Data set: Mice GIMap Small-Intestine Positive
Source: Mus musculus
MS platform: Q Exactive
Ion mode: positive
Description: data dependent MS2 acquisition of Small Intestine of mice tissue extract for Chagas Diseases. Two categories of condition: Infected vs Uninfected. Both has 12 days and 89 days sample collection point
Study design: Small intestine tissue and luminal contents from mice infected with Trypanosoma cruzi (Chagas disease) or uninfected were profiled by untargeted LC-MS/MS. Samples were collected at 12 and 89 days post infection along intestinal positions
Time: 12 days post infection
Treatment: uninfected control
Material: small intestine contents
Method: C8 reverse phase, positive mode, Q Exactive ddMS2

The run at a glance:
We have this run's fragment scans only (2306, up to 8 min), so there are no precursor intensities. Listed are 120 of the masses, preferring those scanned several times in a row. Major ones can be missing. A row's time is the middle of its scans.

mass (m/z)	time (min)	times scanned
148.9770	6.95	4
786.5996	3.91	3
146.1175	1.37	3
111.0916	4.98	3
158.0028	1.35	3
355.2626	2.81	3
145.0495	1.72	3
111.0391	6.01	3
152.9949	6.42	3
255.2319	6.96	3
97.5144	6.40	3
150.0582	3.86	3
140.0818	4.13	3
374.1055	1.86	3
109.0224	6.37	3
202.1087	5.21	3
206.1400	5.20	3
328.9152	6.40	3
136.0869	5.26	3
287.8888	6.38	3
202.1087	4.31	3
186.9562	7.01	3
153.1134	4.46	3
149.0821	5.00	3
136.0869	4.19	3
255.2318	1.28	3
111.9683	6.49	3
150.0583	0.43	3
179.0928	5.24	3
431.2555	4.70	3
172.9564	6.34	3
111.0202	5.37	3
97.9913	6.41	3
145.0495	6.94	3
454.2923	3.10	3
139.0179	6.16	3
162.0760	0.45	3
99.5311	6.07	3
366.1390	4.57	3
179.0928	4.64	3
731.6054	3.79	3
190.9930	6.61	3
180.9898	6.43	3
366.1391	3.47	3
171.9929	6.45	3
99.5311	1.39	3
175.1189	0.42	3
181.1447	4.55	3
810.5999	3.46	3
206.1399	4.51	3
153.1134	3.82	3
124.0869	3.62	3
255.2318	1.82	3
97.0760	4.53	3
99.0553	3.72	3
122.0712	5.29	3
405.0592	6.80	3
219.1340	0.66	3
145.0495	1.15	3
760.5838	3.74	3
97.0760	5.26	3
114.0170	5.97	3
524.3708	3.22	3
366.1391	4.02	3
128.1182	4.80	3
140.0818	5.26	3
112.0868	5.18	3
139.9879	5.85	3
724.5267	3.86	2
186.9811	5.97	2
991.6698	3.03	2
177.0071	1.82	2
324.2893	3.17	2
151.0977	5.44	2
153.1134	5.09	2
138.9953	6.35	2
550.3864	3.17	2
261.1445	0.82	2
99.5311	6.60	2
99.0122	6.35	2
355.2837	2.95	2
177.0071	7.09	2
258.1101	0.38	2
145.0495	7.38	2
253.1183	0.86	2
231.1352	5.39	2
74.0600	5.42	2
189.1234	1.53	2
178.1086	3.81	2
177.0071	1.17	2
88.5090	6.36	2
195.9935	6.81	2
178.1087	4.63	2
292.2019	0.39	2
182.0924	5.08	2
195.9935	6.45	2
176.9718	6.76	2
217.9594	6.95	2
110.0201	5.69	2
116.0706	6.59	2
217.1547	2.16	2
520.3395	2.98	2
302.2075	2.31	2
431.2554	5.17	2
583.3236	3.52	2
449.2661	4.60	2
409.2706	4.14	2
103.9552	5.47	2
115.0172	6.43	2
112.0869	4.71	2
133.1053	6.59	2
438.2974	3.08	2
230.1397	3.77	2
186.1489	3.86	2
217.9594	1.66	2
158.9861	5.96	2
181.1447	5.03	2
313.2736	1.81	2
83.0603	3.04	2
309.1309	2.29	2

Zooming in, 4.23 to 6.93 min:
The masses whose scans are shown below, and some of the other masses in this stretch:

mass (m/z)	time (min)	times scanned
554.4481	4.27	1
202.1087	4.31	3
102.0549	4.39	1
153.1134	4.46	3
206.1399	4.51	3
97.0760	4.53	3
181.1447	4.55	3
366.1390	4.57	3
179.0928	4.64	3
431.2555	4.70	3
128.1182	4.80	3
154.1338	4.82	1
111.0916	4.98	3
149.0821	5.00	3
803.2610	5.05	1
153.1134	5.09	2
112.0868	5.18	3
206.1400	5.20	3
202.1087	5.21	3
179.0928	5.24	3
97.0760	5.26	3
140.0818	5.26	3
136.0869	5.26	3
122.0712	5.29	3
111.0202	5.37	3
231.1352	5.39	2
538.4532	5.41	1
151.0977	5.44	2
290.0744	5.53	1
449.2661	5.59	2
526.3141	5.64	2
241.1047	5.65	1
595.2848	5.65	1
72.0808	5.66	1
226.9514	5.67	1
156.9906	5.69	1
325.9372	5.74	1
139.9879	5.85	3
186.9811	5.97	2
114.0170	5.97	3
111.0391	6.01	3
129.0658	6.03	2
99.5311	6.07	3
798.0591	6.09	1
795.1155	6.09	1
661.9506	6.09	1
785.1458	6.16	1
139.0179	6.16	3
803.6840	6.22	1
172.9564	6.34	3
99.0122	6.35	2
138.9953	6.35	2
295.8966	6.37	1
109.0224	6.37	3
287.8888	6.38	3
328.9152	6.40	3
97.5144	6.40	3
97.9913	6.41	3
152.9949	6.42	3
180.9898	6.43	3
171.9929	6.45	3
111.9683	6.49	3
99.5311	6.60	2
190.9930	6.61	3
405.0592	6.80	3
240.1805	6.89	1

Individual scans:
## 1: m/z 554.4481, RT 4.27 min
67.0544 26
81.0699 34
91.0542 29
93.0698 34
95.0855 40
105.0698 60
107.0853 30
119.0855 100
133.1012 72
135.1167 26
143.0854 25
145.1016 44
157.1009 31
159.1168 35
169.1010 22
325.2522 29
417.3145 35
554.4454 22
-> Fragments with one fitting formula: 169.1010 C13H13+, 159.1168 C12H15+, 157.1009 C12H13+, 145.1016 C11H13+, 143.0854 C11H11+, 135.1167 C10H15+, 133.1012 C10H13+, 119.0855 C9H11+, 107.0853 C8H11+, 105.0698 C8H9+, 95.0855 C7H11+, 93.0698 C7H9+, 91.0542 C7H7+, 81.0699 C6H9+, 67.0544 C5H7+. Commonly read as 91.0542 (benzyl or tropylium), though other structures fit. No formula scored well. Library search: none.

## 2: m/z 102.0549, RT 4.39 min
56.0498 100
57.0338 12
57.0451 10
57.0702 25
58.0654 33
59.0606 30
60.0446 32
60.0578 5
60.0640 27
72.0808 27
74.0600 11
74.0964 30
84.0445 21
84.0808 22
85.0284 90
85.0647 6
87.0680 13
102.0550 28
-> Ion C4H8NO2+, likely [M+H]+ of C4H7NO2; structure open. (p = 0.76).
Annotated peaks: 102.0550 = C4H8NO2+ precursor | 85.0284 = C4H5O2+ (NH3 lost) | 84.0445 = C4H6NO+ (H2O lost) | 74.0600 = C3H8NO+ (CO lost) | 60.0446 = C2H6NO+ (C2H2O lost) | 58.0654 = C3H8N+ (CO2 lost) | 57.0338 = C3H5O+ (CH3NO lost) | 56.0498 = C3H6N+ (CH2O2 lost)

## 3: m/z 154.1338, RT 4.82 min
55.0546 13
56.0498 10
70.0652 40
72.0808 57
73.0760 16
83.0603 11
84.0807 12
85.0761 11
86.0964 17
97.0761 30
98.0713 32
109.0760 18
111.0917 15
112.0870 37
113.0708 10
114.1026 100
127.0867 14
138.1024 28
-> Ion C8H16N3+, likely [M+H]+ of C8H15N3; structure open. (p = 0.77).
Annotated peaks: 138.1024 = C7H12N3+ (CH4 lost) | 114.1026 = C5H12N3+ (C3H4 lost) | 112.0870 = C5H10N3+ (C3H6 lost) | 111.0917 = C6H11N2+ (C2H5N lost) | 109.0760 = C6H9N2+ (C2H7N lost) | 98.0713 = C4H8N3+ (C4H8 lost) | 97.0761 = C5H9N2+ (C3H7N lost) | 86.0964 = C5H12N+ (C3H4N2 lost) | 85.0761 = C4H9N2+ (C4H7N lost) | 84.0807 = C5H10N+ (C3H6N2 lost) | 83.0603 = C4H7N2+ (C4H9N lost) | 73.0760 = C3H9N2+ (C5H7N lost) | 72.0808 = C4H10N+ (C4H6N2 lost) | 70.0652 = C4H8N+ (C4H8N2 lost) | 56.0498 = C3H6N+ (C5H10N2 lost) | 55.0546 = C4H7+ (C4H9N3 lost)

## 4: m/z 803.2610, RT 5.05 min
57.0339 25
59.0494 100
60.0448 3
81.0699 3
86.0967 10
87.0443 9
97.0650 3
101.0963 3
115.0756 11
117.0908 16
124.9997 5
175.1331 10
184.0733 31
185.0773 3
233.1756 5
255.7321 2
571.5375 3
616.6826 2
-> Fragments with one fitting formula: 117.0908 C6H13O2+, 115.0756 C6H11O2+, 87.0443 C4H7O2+, 86.0967 C5H12N+, 59.0494 C3H7O+, 57.0339 C3H5O+. No formula scored well. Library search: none.

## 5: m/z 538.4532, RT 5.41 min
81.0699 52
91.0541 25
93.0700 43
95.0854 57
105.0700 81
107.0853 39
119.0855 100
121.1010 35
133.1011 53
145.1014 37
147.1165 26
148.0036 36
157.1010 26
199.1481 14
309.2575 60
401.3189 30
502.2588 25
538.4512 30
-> Fragments with one fitting formula: 157.1010 C12H13+, 147.1165 C11H15+, 145.1014 C11H13+, 133.1011 C10H13+, 121.1010 C9H13+, 119.0855 C9H11+, 107.0853 C8H11+, 105.0700 C8H9+, 95.0854 C7H11+, 93.0700 C7H9+, 91.0541 C7H7+, 81.0699 C6H9+. Commonly read as 91.0541 (benzyl or tropylium), though other structures fit. No formula scored well. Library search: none.

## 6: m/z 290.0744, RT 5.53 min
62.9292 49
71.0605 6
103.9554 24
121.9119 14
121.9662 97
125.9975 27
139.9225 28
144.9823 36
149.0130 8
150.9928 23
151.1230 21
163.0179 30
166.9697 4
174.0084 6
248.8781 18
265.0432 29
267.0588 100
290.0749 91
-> Fragments with one fitting formula: 71.0605 C3H7N2+. No formula scored well. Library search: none.

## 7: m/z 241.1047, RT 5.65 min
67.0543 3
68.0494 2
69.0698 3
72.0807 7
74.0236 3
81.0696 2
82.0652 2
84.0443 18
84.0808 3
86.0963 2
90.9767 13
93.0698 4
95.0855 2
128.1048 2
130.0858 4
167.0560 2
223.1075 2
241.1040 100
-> Fragments with one fitting formula: 167.0560 C6H7N4O2+, 95.0855 C7H11+, 86.0963 C5H12N+, 84.0808 C5H10N+, 84.0443 C4H6NO+, 82.0652 C5H8N+, 81.0696 C6H9+, 74.0236 C2H4NO2+, 72.0807 C4H10N+, 69.0698 C5H9+, 68.0494 C4H6N+, 67.0543 C5H7+. Commonly read as 84.0808 (lysine or pipecolate immonium), 84.0443 (glutamate or glutamine fragment), though other structures fit. No formula scored well. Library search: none.

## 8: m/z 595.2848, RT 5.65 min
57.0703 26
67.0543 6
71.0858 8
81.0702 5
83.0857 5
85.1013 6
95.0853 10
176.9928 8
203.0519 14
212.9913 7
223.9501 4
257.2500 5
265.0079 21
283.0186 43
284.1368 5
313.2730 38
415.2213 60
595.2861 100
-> Likely the lipid LPI 16:0 (C25H49O12P, [M+Na]+). (p = 0.79).
Annotated peaks: 595.2861 = C25H49NaO12P+ precursor | 415.2213 = C19H37NaO6P+ (C6H12O6 lost) | 313.2730 = C19H37O3+ | 283.0186 = C6H13NaO9P+ | 265.0079 = C6H11NaO8P+ | 203.0519 = C6H12NaO6+ | 176.9928 = C3H7NaO5P+ | 95.0853 = C7H11+ | 85.1013 = C6H13+ | 83.0857 = C6H11+ | 81.0702 = C6H9+ | 71.0858 = C5H11+ | 67.0543 = C5H7+ | 57.0703 = C4H9+

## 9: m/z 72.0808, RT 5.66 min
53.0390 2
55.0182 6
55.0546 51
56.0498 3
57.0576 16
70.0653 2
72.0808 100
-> Ion formula C4H10N+; adduct and structure open. (p = 1.00).
Annotated peaks: 72.0808 = C4H10N+ precursor | 56.0498 = C3H6N+ (CH4 lost) | 55.0546 = C4H7+ (NH3 lost)

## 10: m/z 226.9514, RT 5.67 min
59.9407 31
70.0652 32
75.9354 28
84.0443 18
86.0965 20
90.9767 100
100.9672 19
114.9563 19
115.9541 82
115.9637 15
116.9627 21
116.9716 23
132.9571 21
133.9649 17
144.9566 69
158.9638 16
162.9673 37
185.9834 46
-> Reads as salt cluster ion. (p = 0.80)

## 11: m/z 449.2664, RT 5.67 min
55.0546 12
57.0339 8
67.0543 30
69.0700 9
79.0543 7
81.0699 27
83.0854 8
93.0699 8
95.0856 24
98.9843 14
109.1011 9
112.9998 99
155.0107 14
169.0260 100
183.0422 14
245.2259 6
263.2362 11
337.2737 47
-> [M+H]+ of C22H41O7P; a weak lead is CCCCCC=CCC=CCCCCCCCC(=O)OCC(O)COP(=O)(O)OC or something close to it. (p = 0.52).
Annotated peaks: 337.2737 = C21H37O3+ (CH5O4P lost) | 263.2362 = C18H31O+ (C4H11O6P lost) | 245.2259 = C18H29+ | 183.0422 = C5H12O5P+ | 169.0260 = C4H10O5P+ | 155.0107 = C3H8O5P+ | 112.9998 = CH6O4P+ | 109.1011 = C8H13+ | 98.9843 = H4O4P+ | 95.0856 = C7H11+ | 93.0699 = C7H9+ | 83.0854 = C6H11+ | 81.0699 = C6H9+ | 79.0543 = C6H7+ | 69.0700 = C5H9+ | 67.0543 = C5H7+ | 57.0339 = C3H5O+ | 55.0546 = C4H7+

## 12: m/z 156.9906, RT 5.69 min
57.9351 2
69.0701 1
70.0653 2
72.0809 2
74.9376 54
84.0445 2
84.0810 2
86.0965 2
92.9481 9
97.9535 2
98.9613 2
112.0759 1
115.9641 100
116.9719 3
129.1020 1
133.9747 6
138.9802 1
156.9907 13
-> Reads as inorganic or metal-containing ion. (p = 0.80)

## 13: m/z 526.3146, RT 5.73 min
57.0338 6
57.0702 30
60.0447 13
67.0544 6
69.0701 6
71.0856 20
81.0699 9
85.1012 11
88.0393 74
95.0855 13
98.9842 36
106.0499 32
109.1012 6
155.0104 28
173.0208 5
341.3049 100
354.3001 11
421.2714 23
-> A weak lead: LPS 18:0, C24H48NO9P, [M+H]+. (p = 0.70).
Annotated peaks: 421.2714 = C21H42O6P+ (C3H7NO3 lost) | 354.3001 = C21H40NO3+ (C3H9O6P lost) | 341.3049 = C21H41O3+ (C3H8NO6P lost) | 173.0208 = C3H10O6P+ | 155.0104 = C3H8O5P+ | 109.1012 = C8H13+ | 106.0499 = C3H8NO3+ | 98.9842 = H4O4P+ | 95.0855 = C7H11+ | 88.0393 = C3H6NO2+ | 85.1012 = C6H13+ | 81.0699 = C6H9+ | 71.0856 = C5H11+ | 69.0701 = C5H9+ | 67.0544 = C5H7+ | 60.0447 = C2H6NO+ | 57.0702 = C4H9+ | 57.0338 = C3H5O+

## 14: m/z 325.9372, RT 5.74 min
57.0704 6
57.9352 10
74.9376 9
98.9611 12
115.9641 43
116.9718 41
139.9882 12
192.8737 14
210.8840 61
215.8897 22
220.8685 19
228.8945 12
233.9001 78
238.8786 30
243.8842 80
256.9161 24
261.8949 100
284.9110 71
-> Reads as inorganic or metal-containing ion. (p = 0.80)

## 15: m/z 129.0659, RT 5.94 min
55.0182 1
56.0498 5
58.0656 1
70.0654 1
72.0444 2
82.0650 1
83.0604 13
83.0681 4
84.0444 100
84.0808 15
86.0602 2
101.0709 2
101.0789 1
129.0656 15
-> Likely Glutamine, NC(=O)CCC(N)C(=O)O or a close isomer (C5H10N2O3, [M+H-H2O]+). (p = 0.82). Class: Carboxylic acids and derivatives.
Annotated peaks: 129.0656 = C5H9N2O2+ precursor | 84.0444 = C4H6NO+ (CH3NO lost) | 83.0604 = C4H7N2+ (CH2O2 lost) | 56.0498 = C3H6N+ (C2H3NO2 lost)
Structure candidates for C5H10N2O3 [M+H-H2O]+, most likely first: Glutamine, NC(=O)CCC(N)C(=O)O 45% | none of these 55%

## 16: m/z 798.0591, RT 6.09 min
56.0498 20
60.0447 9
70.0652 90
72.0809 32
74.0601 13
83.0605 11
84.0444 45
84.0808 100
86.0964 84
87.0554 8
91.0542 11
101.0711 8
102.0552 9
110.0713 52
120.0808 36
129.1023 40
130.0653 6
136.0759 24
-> Fragments with one fitting formula: 136.0759 C8H10NO+, 130.0653 C9H8N+, 129.1023 C6H13N2O+, 120.0808 C8H10N+, 110.0713 C5H8N3+, 102.0552 C4H8NO2+, 101.0711 C4H9N2O+, 91.0542 C7H7+, 87.0554 C3H7N2O+, 86.0964 C5H12N+, 84.0808 C5H10N+, 84.0444 C4H6NO+, 83.0605 C4H7N2+, 74.0601 C3H8NO+, 72.0809 C4H10N+, 70.0652 C4H8N+, 60.0447 C2H6NO+, 56.0498 C3H6N+. Commonly read as 136.0759 (tyrosine immonium), 120.0808 (phenylalanine immonium), 110.0713 (histidine immonium), though other structures fit. No formula scored well. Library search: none.

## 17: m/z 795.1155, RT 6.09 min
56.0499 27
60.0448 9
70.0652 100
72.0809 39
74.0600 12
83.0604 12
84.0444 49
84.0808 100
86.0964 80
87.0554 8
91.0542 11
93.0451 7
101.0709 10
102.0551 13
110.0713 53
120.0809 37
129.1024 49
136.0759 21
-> Fragments with one fitting formula: 136.0759 C8H10NO+, 129.1024 C6H13N2O+, 120.0809 C8H10N+, 110.0713 C5H8N3+, 102.0551 C4H8NO2+, 101.0709 C4H9N2O+, 93.0451 C5H5N2+, 91.0542 C7H7+, 87.0554 C3H7N2O+, 86.0964 C5H12N+, 84.0808 C5H10N+, 84.0444 C4H6NO+, 83.0604 C4H7N2+, 74.0600 C3H8NO+, 72.0809 C4H10N+, 70.0652 C4H8N+, 60.0448 C2H6NO+, 56.0499 C3H6N+. Commonly read as 136.0759 (tyrosine immonium), 120.0809 (phenylalanine immonium), 110.0713 (histidine immonium), though other structures fit. No formula scored well. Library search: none.

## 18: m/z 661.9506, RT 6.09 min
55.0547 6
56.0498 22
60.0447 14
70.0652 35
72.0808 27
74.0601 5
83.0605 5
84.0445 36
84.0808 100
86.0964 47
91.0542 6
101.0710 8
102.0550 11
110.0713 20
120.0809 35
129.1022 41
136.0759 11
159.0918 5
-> Fragments with one fitting formula: 159.0918 C10H11N2+, 136.0759 C8H10NO+, 129.1022 C6H13N2O+, 120.0809 C8H10N+, 110.0713 C5H8N3+, 102.0550 C4H8NO2+, 101.0710 C4H9N2O+, 91.0542 C7H7+, 86.0964 C5H12N+, 84.0808 C5H10N+, 84.0445 C4H6NO+, 83.0605 C4H7N2+, 74.0601 C3H8NO+, 72.0808 C4H10N+, 70.0652 C4H8N+, 60.0447 C2H6NO+, 56.0498 C3H6N+, 55.0547 C4H7+. Commonly read as 120.0809 (phenylalanine immonium), 110.0713 (histidine immonium), 86.0964 (leucine or isoleucine immonium), though other structures fit. No formula scored well. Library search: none.

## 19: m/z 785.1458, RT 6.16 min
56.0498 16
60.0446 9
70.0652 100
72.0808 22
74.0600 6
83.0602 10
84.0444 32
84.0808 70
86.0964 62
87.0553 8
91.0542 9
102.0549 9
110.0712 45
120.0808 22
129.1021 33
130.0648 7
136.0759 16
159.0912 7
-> Fragments with one fitting formula: 159.0912 C10H11N2+, 136.0759 C8H10NO+, 130.0648 C9H8N+, 129.1021 C6H13N2O+, 120.0808 C8H10N+, 110.0712 C5H8N3+, 102.0549 C4H8NO2+, 91.0542 C7H7+, 87.0553 C3H7N2O+, 86.0964 C5H12N+, 84.0808 C5H10N+, 84.0444 C4H6NO+, 83.0602 C4H7N2+, 74.0600 C3H8NO+, 72.0808 C4H10N+, 70.0652 C4H8N+, 60.0446 C2H6NO+, 56.0498 C3H6N+. Commonly read as 136.0759 (tyrosine immonium), 120.0808 (phenylalanine immonium), 110.0712 (histidine immonium), though other structures fit. No formula scored well. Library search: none.

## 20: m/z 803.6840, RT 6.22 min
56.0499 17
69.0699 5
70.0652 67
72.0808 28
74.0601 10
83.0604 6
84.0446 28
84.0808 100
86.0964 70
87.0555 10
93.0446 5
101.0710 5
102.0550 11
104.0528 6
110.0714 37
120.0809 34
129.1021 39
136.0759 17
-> Fragments with one fitting formula: 136.0759 C8H10NO+, 129.1021 C6H13N2O+, 120.0809 C8H10N+, 110.0714 C5H8N3+, 102.0550 C4H8NO2+, 87.0555 C3H7N2O+, 86.0964 C5H12N+, 84.0808 C5H10N+, 84.0446 C4H6NO+, 83.0604 C4H7N2+, 74.0601 C3H8NO+, 72.0808 C4H10N+, 70.0652 C4H8N+, 69.0699 C5H9+, 56.0499 C3H6N+. Commonly read as 136.0759 (tyrosine immonium), 120.0809 (phenylalanine immonium), 110.0714 (histidine immonium), though other structures fit. No formula scored well. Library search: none.

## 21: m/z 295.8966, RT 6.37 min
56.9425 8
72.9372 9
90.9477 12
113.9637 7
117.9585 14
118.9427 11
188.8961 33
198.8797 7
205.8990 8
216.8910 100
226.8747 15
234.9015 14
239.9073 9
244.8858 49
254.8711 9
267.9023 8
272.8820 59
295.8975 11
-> Reads as inorganic or metal-containing ion. (p = 0.80)

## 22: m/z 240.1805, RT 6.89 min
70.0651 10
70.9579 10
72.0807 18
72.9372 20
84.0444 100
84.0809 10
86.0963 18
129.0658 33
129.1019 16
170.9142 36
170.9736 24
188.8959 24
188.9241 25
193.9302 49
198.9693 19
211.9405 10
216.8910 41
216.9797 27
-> Fragments with one fitting formula: 129.1019 C6H13N2O+. No formula scored well. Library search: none.

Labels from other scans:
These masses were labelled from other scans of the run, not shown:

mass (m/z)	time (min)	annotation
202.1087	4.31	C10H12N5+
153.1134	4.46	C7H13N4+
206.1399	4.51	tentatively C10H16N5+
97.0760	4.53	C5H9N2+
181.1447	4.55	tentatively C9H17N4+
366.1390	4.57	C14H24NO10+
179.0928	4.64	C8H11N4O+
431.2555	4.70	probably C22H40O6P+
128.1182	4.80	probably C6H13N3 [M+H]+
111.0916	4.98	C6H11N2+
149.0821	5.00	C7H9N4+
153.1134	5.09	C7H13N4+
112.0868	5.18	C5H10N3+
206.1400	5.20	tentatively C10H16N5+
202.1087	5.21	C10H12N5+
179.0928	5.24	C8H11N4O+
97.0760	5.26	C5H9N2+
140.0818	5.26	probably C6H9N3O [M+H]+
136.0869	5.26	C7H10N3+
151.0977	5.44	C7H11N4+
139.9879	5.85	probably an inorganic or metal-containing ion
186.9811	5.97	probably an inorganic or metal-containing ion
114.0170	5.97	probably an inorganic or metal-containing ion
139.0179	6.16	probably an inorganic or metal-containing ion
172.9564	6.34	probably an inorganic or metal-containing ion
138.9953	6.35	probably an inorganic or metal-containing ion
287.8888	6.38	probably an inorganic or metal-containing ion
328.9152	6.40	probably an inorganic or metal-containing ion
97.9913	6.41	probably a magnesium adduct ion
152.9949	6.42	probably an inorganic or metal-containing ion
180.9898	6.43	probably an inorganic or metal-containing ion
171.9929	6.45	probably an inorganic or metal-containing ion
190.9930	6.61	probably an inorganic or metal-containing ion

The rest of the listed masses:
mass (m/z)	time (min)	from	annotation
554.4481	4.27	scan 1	unlabelled
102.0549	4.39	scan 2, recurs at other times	probably C4H7NO2 [M+H]+ (perhaps background, or a peak's tail)
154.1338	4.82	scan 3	probably C8H15N3 [M+H]+
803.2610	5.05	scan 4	unlabelled
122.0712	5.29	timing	probably [M+H-H2O]+ of the molecule that gives 140.0818 (C6H9N3O)
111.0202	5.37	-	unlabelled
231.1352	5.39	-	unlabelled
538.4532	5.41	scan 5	unlabelled
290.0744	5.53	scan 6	unlabelled
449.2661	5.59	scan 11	tentatively CCCCCC=CCC=CCCCCCCCC(=O)OCC(O)COP(=O)(O)OC or an isomer, C22H41O7P [M+H]+
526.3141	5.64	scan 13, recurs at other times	tentatively LPS 18:0, C24H48NO9P [M+H]+ (perhaps background, or a peak's tail)
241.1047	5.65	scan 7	unlabelled
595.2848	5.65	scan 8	likely LPI 16:0, C25H49O12P [M+Na]+
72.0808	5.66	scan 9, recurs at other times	C4H10N+ (perhaps background, or a peak's tail)
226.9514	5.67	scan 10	probably a salt cluster ion
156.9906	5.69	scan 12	probably an inorganic or metal-containing ion
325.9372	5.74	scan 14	probably an inorganic or metal-containing ion
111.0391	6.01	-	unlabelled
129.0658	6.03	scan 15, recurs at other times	likely Glutamine or an isomer, C5H10N2O3 [M+H-H2O]+ (perhaps background, or a peak's tail)
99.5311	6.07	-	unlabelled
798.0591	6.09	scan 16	unlabelled
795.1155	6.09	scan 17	unlabelled
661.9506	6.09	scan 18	unlabelled
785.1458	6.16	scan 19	unlabelled
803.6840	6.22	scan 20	unlabelled
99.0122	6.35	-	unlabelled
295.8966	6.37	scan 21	probably an inorganic or metal-containing ion
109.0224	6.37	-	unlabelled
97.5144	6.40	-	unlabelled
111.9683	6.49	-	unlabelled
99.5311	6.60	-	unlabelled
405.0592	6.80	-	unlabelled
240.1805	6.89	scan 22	unlabelled

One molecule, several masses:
- At 5.26 min, 2 masses probably come from one molecule, C6H9N3O: 140.0818 [M+H]+ and 122.0712 [M+H-H2O]+.